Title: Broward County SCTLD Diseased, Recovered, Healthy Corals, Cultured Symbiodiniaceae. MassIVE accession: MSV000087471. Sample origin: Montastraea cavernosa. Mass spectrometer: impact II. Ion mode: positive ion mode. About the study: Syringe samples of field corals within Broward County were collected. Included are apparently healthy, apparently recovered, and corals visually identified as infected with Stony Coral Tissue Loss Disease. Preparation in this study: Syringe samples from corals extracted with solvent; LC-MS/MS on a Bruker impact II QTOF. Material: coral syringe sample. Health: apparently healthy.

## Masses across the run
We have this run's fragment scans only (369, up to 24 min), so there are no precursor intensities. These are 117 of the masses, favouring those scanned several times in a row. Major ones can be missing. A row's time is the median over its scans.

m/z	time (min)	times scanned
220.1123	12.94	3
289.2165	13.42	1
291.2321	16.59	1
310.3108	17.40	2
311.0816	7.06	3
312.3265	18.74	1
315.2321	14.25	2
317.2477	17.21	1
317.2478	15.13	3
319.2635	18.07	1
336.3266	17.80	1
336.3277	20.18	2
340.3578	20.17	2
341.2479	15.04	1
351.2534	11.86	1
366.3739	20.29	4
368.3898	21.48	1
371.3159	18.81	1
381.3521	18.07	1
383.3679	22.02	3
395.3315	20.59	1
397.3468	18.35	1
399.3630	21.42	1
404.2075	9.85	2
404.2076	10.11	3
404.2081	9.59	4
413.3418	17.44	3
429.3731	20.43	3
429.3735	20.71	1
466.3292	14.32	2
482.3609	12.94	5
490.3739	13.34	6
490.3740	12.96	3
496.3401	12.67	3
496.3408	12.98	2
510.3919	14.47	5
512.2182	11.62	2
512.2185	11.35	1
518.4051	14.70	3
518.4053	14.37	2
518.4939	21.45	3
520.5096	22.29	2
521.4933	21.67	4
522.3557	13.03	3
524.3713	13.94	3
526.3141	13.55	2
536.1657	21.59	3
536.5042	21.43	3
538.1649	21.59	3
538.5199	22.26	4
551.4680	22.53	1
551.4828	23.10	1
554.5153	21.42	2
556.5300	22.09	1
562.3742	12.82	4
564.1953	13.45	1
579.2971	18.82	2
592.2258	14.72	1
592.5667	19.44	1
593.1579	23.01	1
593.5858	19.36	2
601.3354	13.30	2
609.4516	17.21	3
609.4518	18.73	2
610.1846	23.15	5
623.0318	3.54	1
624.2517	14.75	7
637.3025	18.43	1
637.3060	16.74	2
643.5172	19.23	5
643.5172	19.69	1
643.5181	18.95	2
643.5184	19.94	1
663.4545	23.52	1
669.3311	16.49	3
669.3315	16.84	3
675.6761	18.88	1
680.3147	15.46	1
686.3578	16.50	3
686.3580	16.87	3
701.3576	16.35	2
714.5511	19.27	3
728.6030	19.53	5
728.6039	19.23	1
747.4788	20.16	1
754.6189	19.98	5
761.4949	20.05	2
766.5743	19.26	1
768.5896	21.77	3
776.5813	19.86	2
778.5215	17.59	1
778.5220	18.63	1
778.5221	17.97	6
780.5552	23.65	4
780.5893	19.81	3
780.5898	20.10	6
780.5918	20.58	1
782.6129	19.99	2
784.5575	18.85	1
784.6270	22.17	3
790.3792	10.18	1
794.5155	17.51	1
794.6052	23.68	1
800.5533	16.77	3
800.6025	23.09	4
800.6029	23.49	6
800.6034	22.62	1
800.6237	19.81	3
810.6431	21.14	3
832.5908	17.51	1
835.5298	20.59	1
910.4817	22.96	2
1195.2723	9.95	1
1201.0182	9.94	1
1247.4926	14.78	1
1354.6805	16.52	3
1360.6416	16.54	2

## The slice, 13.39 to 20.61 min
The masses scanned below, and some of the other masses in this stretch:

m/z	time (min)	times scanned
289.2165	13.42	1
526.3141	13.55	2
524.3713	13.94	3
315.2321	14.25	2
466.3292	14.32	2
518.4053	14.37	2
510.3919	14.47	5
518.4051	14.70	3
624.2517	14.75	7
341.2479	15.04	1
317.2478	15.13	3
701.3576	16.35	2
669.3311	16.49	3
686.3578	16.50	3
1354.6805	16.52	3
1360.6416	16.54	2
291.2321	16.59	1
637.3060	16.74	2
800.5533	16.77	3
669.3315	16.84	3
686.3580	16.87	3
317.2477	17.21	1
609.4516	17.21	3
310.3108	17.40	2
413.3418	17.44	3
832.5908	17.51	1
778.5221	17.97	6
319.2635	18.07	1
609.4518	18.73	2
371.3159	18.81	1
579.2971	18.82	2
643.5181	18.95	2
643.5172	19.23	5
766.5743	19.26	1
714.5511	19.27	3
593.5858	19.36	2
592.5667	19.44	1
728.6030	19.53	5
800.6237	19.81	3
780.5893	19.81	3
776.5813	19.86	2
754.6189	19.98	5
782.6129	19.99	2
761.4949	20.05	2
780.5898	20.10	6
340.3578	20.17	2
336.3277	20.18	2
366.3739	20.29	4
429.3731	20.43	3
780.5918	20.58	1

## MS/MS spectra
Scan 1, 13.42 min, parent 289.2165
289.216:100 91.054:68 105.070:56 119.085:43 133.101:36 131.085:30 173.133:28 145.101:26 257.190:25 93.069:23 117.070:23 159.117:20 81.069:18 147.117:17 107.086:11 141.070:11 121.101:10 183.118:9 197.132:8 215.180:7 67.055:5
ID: The ion is C19H29O2+.
Peaks:
67.055 C5H7+
81.069 C6H9+
91.054 C7H7+
93.069 C7H9+
105.070 C8H9+
107.086 C8H11+
117.070 C9H9+
119.085 C9H11+
121.101 C9H13+
131.085 C10H11+
133.101 C10H13+
141.070 C11H9+
145.101 C11H13+
147.117 C11H15+
159.117 C12H15+
173.133 C13H17+
215.180 C16H23+ loss of C3H6O2
257.190 C18H25O+ loss of CH4O
289.216 C19H29O2+ (precursor)

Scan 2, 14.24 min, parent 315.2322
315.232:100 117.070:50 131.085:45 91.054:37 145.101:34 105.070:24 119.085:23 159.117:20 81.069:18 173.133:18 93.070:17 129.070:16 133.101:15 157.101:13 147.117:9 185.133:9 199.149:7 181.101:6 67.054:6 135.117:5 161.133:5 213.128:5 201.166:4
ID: Tentatively the lipid FA 20:5;O methyl ester (C21H32O3, [M+H-H2O]+).
Peaks:
67.054 C5H7+
81.069 C6H9+
91.054 C7H7+
93.070 C7H9+
105.070 C8H9+
117.070 C9H9+
119.085 C9H11+
129.070 C10H9+
131.085 C10H11+
133.101 C10H13+
135.117 C10H15+
145.101 C11H13+
147.117 C11H15+
157.101 C12H13+
159.117 C12H15+
161.133 C12H17+
173.133 C13H17+
185.133 C14H17+
213.128 C15H17O+
315.232 C21H31O2+ (precursor)

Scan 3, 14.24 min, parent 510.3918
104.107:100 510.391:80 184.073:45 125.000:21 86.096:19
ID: Probably LPC O-18:0, C26H56NO6P, as [M+H]+.
Peaks:
86.096 C5H12N+
104.107 C5H14NO+
125.000 C2H6O4P+
184.073 C5H15NO4P+
510.391 C26H57NO6P+ (precursor)

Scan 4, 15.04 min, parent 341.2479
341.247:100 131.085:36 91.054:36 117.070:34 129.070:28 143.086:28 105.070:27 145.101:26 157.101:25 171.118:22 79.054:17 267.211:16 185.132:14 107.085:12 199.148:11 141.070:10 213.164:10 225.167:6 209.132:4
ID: The ion is C23H33O2+.
Peaks:
79.054 C6H7+
91.054 C7H7+
105.070 C8H9+
107.085 C8H11+
117.070 C9H9+
129.070 C10H9+
131.085 C10H11+
141.070 C11H9+
143.086 C11H11+
145.101 C11H13+
157.101 C12H13+
185.132 C14H17+
199.148 C15H19+
209.132 C16H17+
213.164 C16H21+
267.211 C20H27+ loss of C3H6O2
341.247 C23H33O2+ (precursor)

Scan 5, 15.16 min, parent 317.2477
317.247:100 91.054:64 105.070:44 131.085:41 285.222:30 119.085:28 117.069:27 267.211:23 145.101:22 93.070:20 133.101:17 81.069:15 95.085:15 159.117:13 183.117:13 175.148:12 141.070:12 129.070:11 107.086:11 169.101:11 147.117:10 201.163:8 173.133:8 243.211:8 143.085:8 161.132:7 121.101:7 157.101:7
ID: The ion is C21H33O2+.
Peaks:
81.069 C6H9+
91.054 C7H7+
93.070 C7H9+
95.085 C7H11+
105.070 C8H9+
107.086 C8H11+
117.069 C9H9+
119.085 C9H11+
121.101 C9H13+
129.070 C10H9+
131.085 C10H11+
133.101 C10H13+
141.070 C11H9+
143.085 C11H11+
145.101 C11H13+
147.117 C11H15+
157.101 C12H13+
159.117 C12H15+
161.132 C12H17+
169.101 C13H13+
173.133 C13H17+
175.148 C13H19+
201.163 C15H21+
243.211 C18H27+ loss of C3H6O2
267.211 C20H27+
285.222 C20H29O+ loss of CH4O
317.247 C21H33O2+ (precursor)

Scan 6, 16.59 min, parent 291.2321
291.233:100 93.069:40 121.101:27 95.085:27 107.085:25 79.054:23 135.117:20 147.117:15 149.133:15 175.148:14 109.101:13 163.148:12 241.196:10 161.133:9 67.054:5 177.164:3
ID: The ion is C19H31O2+. Likely class: Fatty Acyls.
Peaks:
67.054 C5H7+
79.054 C6H7+
93.069 C7H9+
95.085 C7H11+
107.085 C8H11+
109.101 C8H13+
121.101 C9H13+
135.117 C10H15+
147.117 C11H15+
149.133 C11H17+
161.133 C12H17+
163.148 C12H19+
175.148 C13H19+
177.164 C13H21+
241.196 C18H25+
291.233 C19H31O2+ (precursor)

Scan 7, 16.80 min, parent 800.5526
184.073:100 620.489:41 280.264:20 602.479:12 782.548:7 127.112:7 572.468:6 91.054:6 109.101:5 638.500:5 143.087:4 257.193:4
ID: Losses from the precursor: C6H12O6 to 620.489. Fragments with one fitting formula: 127.112 C8H15O+, 109.101 C8H13+, 91.054 C7H7+. No confident formula. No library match.

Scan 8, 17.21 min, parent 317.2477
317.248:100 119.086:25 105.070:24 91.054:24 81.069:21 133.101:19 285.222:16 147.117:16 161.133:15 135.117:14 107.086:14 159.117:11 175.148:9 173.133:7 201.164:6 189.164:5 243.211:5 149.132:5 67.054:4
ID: The ion is C21H33O2+.
Peaks:
67.054 C5H7+
81.069 C6H9+
91.054 C7H7+
105.070 C8H9+
107.086 C8H11+
119.086 C9H11+
133.101 C10H13+
135.117 C10H15+
147.117 C11H15+
149.132 C11H17+
159.117 C12H15+
161.133 C12H17+
173.133 C13H17+
175.148 C13H19+
189.164 C14H21+
201.164 C15H21+
243.211 C18H27+ loss of C3H6O2
285.222 C20H29O+ loss of CH4O
317.248 C21H33O2+ (precursor)

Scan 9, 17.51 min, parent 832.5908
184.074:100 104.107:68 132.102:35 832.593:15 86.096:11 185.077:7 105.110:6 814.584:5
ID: [M+H]+ of PC 40:7, C48H82NO8P (rule-based lipid annotation).
Peaks:
86.096 C5H12N+
104.107 C5H14NO+
132.102 C6H14NO2+
184.074 C5H15NO4P+
832.593 C48H83NO8P+ (precursor)

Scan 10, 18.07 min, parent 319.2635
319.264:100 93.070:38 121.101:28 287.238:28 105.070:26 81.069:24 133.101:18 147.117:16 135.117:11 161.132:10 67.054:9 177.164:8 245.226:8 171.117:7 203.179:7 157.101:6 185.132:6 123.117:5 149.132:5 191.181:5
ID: The ion is C21H35O2+.
Peaks:
67.054 C5H7+
81.069 C6H9+
93.070 C7H9+
105.070 C8H9+
121.101 C9H13+
123.117 C9H15+
133.101 C10H13+
135.117 C10H15+
147.117 C11H15+
149.132 C11H17+
157.101 C12H13+
161.132 C12H17+
171.117 C13H15+
177.164 C13H21+
203.179 C15H23+
245.226 C18H29+ loss of C3H6O2
287.238 C20H31O+ loss of CH4O
319.264 C21H35O2+ (precursor)

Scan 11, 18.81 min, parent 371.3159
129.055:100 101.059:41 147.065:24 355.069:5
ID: The ion is C22H43O4+.
Peaks:
101.059 C5H9O2+
129.055 C6H9O3+
147.065 C6H11O4+

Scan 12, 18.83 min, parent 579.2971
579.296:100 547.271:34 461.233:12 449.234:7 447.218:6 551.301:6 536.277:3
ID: Likely formula C35H38N4O4 ([M+H]+, ion C35H39N4O4+).
Candidates for C35H38N4O4 [M+H]+, with the chance of each:
C=Cc1c2[nH]c(c1C)C=C1NC(=C3c4[nH]c(c(C)c4C(=O)C3C(=O)OC)C=c3[nH]c(c(C)c3CC)=C2)C(CCC=O)C1C (0.26)
C=Cc1c2[nH]c(c1C)C=C1NC(=C3c4[nH]c(c(C)c4C(=O)C3C(=O)OC)C=c3[nH]c(c(C=O)c3CC)=C2)C(CCC)C1C (0.07)
C=C1C(=O)c2c(C)c3cc4nc(cc5nc(cc6[nH]c(c1c2[nH]3)C(CCC(=O)OC)C6C)C(C)=C5COC)C(C)=C4CC (0.06)
other (0.61)
Peaks:
447.218 C29H27N4O+
461.233 C30H29N4O+
547.271 C34H35N4O3+ loss of CH4O
551.301 C34H39N4O3+ loss of CO
579.296 C35H39N4O4+ (precursor)

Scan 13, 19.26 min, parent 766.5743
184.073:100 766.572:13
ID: The ion is C44H81NO7P+. Likely class: Glycerophospholipids.
Peaks:
184.073 C5H15NO4P+
766.572 C44H81NO7P+ (precursor)

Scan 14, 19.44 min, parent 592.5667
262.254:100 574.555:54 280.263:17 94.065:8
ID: Likely formula C38H73NO3 ([M+H]+, ion C38H74NO3+). Likely class: Fatty Acyls.
Peaks:
94.065 C6H8N+
262.254 C18H32N+
280.263 C18H34NO+
574.555 C38H72NO2+ loss of H2O

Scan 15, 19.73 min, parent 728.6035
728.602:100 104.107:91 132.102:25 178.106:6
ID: Best ion formula, uncertain: C42H82NO8+.
Peaks:
104.107 C5H14NO+
132.102 C6H14NO2+
178.106 C7H16NO4+
728.602 C42H82NO8+ (precursor)

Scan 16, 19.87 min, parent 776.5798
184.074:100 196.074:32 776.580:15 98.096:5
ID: Tentatively the lipid PC O-34:2;O2 (C42H82NO9P, [M+H]+).
Peaks:
98.096 C6H12N+
184.074 C5H15NO4P+
196.074 C6H15NO4P+
776.580 C42H83NO9P+ (precursor)

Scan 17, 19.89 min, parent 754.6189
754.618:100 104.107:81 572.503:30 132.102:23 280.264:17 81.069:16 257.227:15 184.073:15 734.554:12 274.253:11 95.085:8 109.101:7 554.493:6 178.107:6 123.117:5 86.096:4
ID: Tentative formulas, best first: C44H84NO8+, score 0.78. The first would be C44H83NO8 as [M+H]+. Assuming C44H84NO8+: fragment formulas: 280.264 C18H34NO+, 274.253 C19H32N+, 257.227 C19H29+, 178.107 C7H16NO4+, 132.102 C6H14NO2+, 123.117 C9H15+, 109.101 C8H13+, 104.107 C5H14NO+, 95.085 C7H11+, 86.096 C5H12N+, 81.069 C6H9+. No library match.

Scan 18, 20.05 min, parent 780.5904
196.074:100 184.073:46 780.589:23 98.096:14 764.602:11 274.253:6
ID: Best ion formula, uncertain: C45H83NO7P+.
Peaks:
98.096 C6H12N+
184.073 C5H15NO4P+
196.074 C6H15NO4P+
274.253 C19H32N+
780.589 C45H83NO7P+ (precursor)

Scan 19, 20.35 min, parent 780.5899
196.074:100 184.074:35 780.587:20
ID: Best ion formula, uncertain: C45H83NO7P+.
Peaks:
184.074 C5H15NO4P+
196.074 C6H15NO4P+
780.587 C45H83NO7P+ (precursor)

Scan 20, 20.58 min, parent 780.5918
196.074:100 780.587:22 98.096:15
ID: Best ion formula, uncertain: C45H83NO7P+.
Peaks:
98.096 C6H12N+
196.074 C6H15NO4P+
780.587 C45H83NO7P+ (precursor)

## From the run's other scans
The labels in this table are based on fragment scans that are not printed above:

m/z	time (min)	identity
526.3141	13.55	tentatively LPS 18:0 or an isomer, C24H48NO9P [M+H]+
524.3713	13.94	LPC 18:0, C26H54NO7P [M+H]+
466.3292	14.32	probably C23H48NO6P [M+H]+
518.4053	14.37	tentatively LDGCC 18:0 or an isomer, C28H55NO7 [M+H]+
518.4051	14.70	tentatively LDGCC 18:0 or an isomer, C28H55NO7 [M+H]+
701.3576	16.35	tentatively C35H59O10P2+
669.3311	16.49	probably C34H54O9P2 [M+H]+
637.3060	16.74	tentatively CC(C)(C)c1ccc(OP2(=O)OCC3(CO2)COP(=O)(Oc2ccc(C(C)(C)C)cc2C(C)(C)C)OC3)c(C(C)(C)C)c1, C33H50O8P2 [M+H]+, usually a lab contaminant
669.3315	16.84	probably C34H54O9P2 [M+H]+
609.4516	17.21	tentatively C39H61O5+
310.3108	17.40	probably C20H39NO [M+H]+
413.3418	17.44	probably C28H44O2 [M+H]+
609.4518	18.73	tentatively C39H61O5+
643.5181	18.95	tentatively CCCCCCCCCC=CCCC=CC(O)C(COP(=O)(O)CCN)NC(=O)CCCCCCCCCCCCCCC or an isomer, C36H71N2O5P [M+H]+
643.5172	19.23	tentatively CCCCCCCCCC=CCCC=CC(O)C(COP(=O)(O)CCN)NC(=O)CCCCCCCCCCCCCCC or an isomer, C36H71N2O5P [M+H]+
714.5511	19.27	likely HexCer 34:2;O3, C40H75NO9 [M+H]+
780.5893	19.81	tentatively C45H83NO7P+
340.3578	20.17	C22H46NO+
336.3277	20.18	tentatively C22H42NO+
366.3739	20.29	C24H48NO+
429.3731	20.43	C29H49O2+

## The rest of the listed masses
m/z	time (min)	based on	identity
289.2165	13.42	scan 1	C19H29O2+
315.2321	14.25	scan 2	tentatively FA 20:5;O methyl ester, C21H32O3 [M+H-H2O]+
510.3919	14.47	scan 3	likely LPC O-18:0, C26H56NO6P [M+H]+
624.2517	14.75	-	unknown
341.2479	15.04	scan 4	C23H33O2+
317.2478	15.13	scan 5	C21H33O2+
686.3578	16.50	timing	probably [M+NH4]+ of the molecule that gives 669.3311 (C34H54O9P2)
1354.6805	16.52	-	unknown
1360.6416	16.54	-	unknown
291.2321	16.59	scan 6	C19H31O2+
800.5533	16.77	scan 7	unknown
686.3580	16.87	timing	probably [M+NH4]+ of the molecule that gives 669.3315 (C34H54O9P2)
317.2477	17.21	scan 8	C21H33O2+
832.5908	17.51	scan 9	PC 40:7, C48H82NO8P [M+H]+
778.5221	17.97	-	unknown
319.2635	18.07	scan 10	C21H35O2+
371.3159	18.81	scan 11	C22H43O4+
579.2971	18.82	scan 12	probably C35H38N4O4 [M+H]+
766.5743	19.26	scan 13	C44H81NO7P+
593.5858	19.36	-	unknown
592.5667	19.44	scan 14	probably C38H73NO3 [M+H]+
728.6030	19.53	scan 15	tentatively C42H82NO8+
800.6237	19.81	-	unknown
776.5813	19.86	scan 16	tentatively PC O-34:2;O2, C42H82NO9P [M+H]+
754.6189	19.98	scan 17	unknown
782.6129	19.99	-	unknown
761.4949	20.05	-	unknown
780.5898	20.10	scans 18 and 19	tentatively C45H83NO7P+
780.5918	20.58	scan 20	tentatively C45H83NO7P+

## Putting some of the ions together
- At 16.49 min, 2 masses probably come from one molecule, C34H54O9P2: 669.3311 [M+H]+ and 686.3578 [M+NH4]+.
- At 16.84 min, 2 masses probably come from one molecule, C34H54O9P2: 669.3315 [M+H]+ and 686.3580 [M+NH4]+.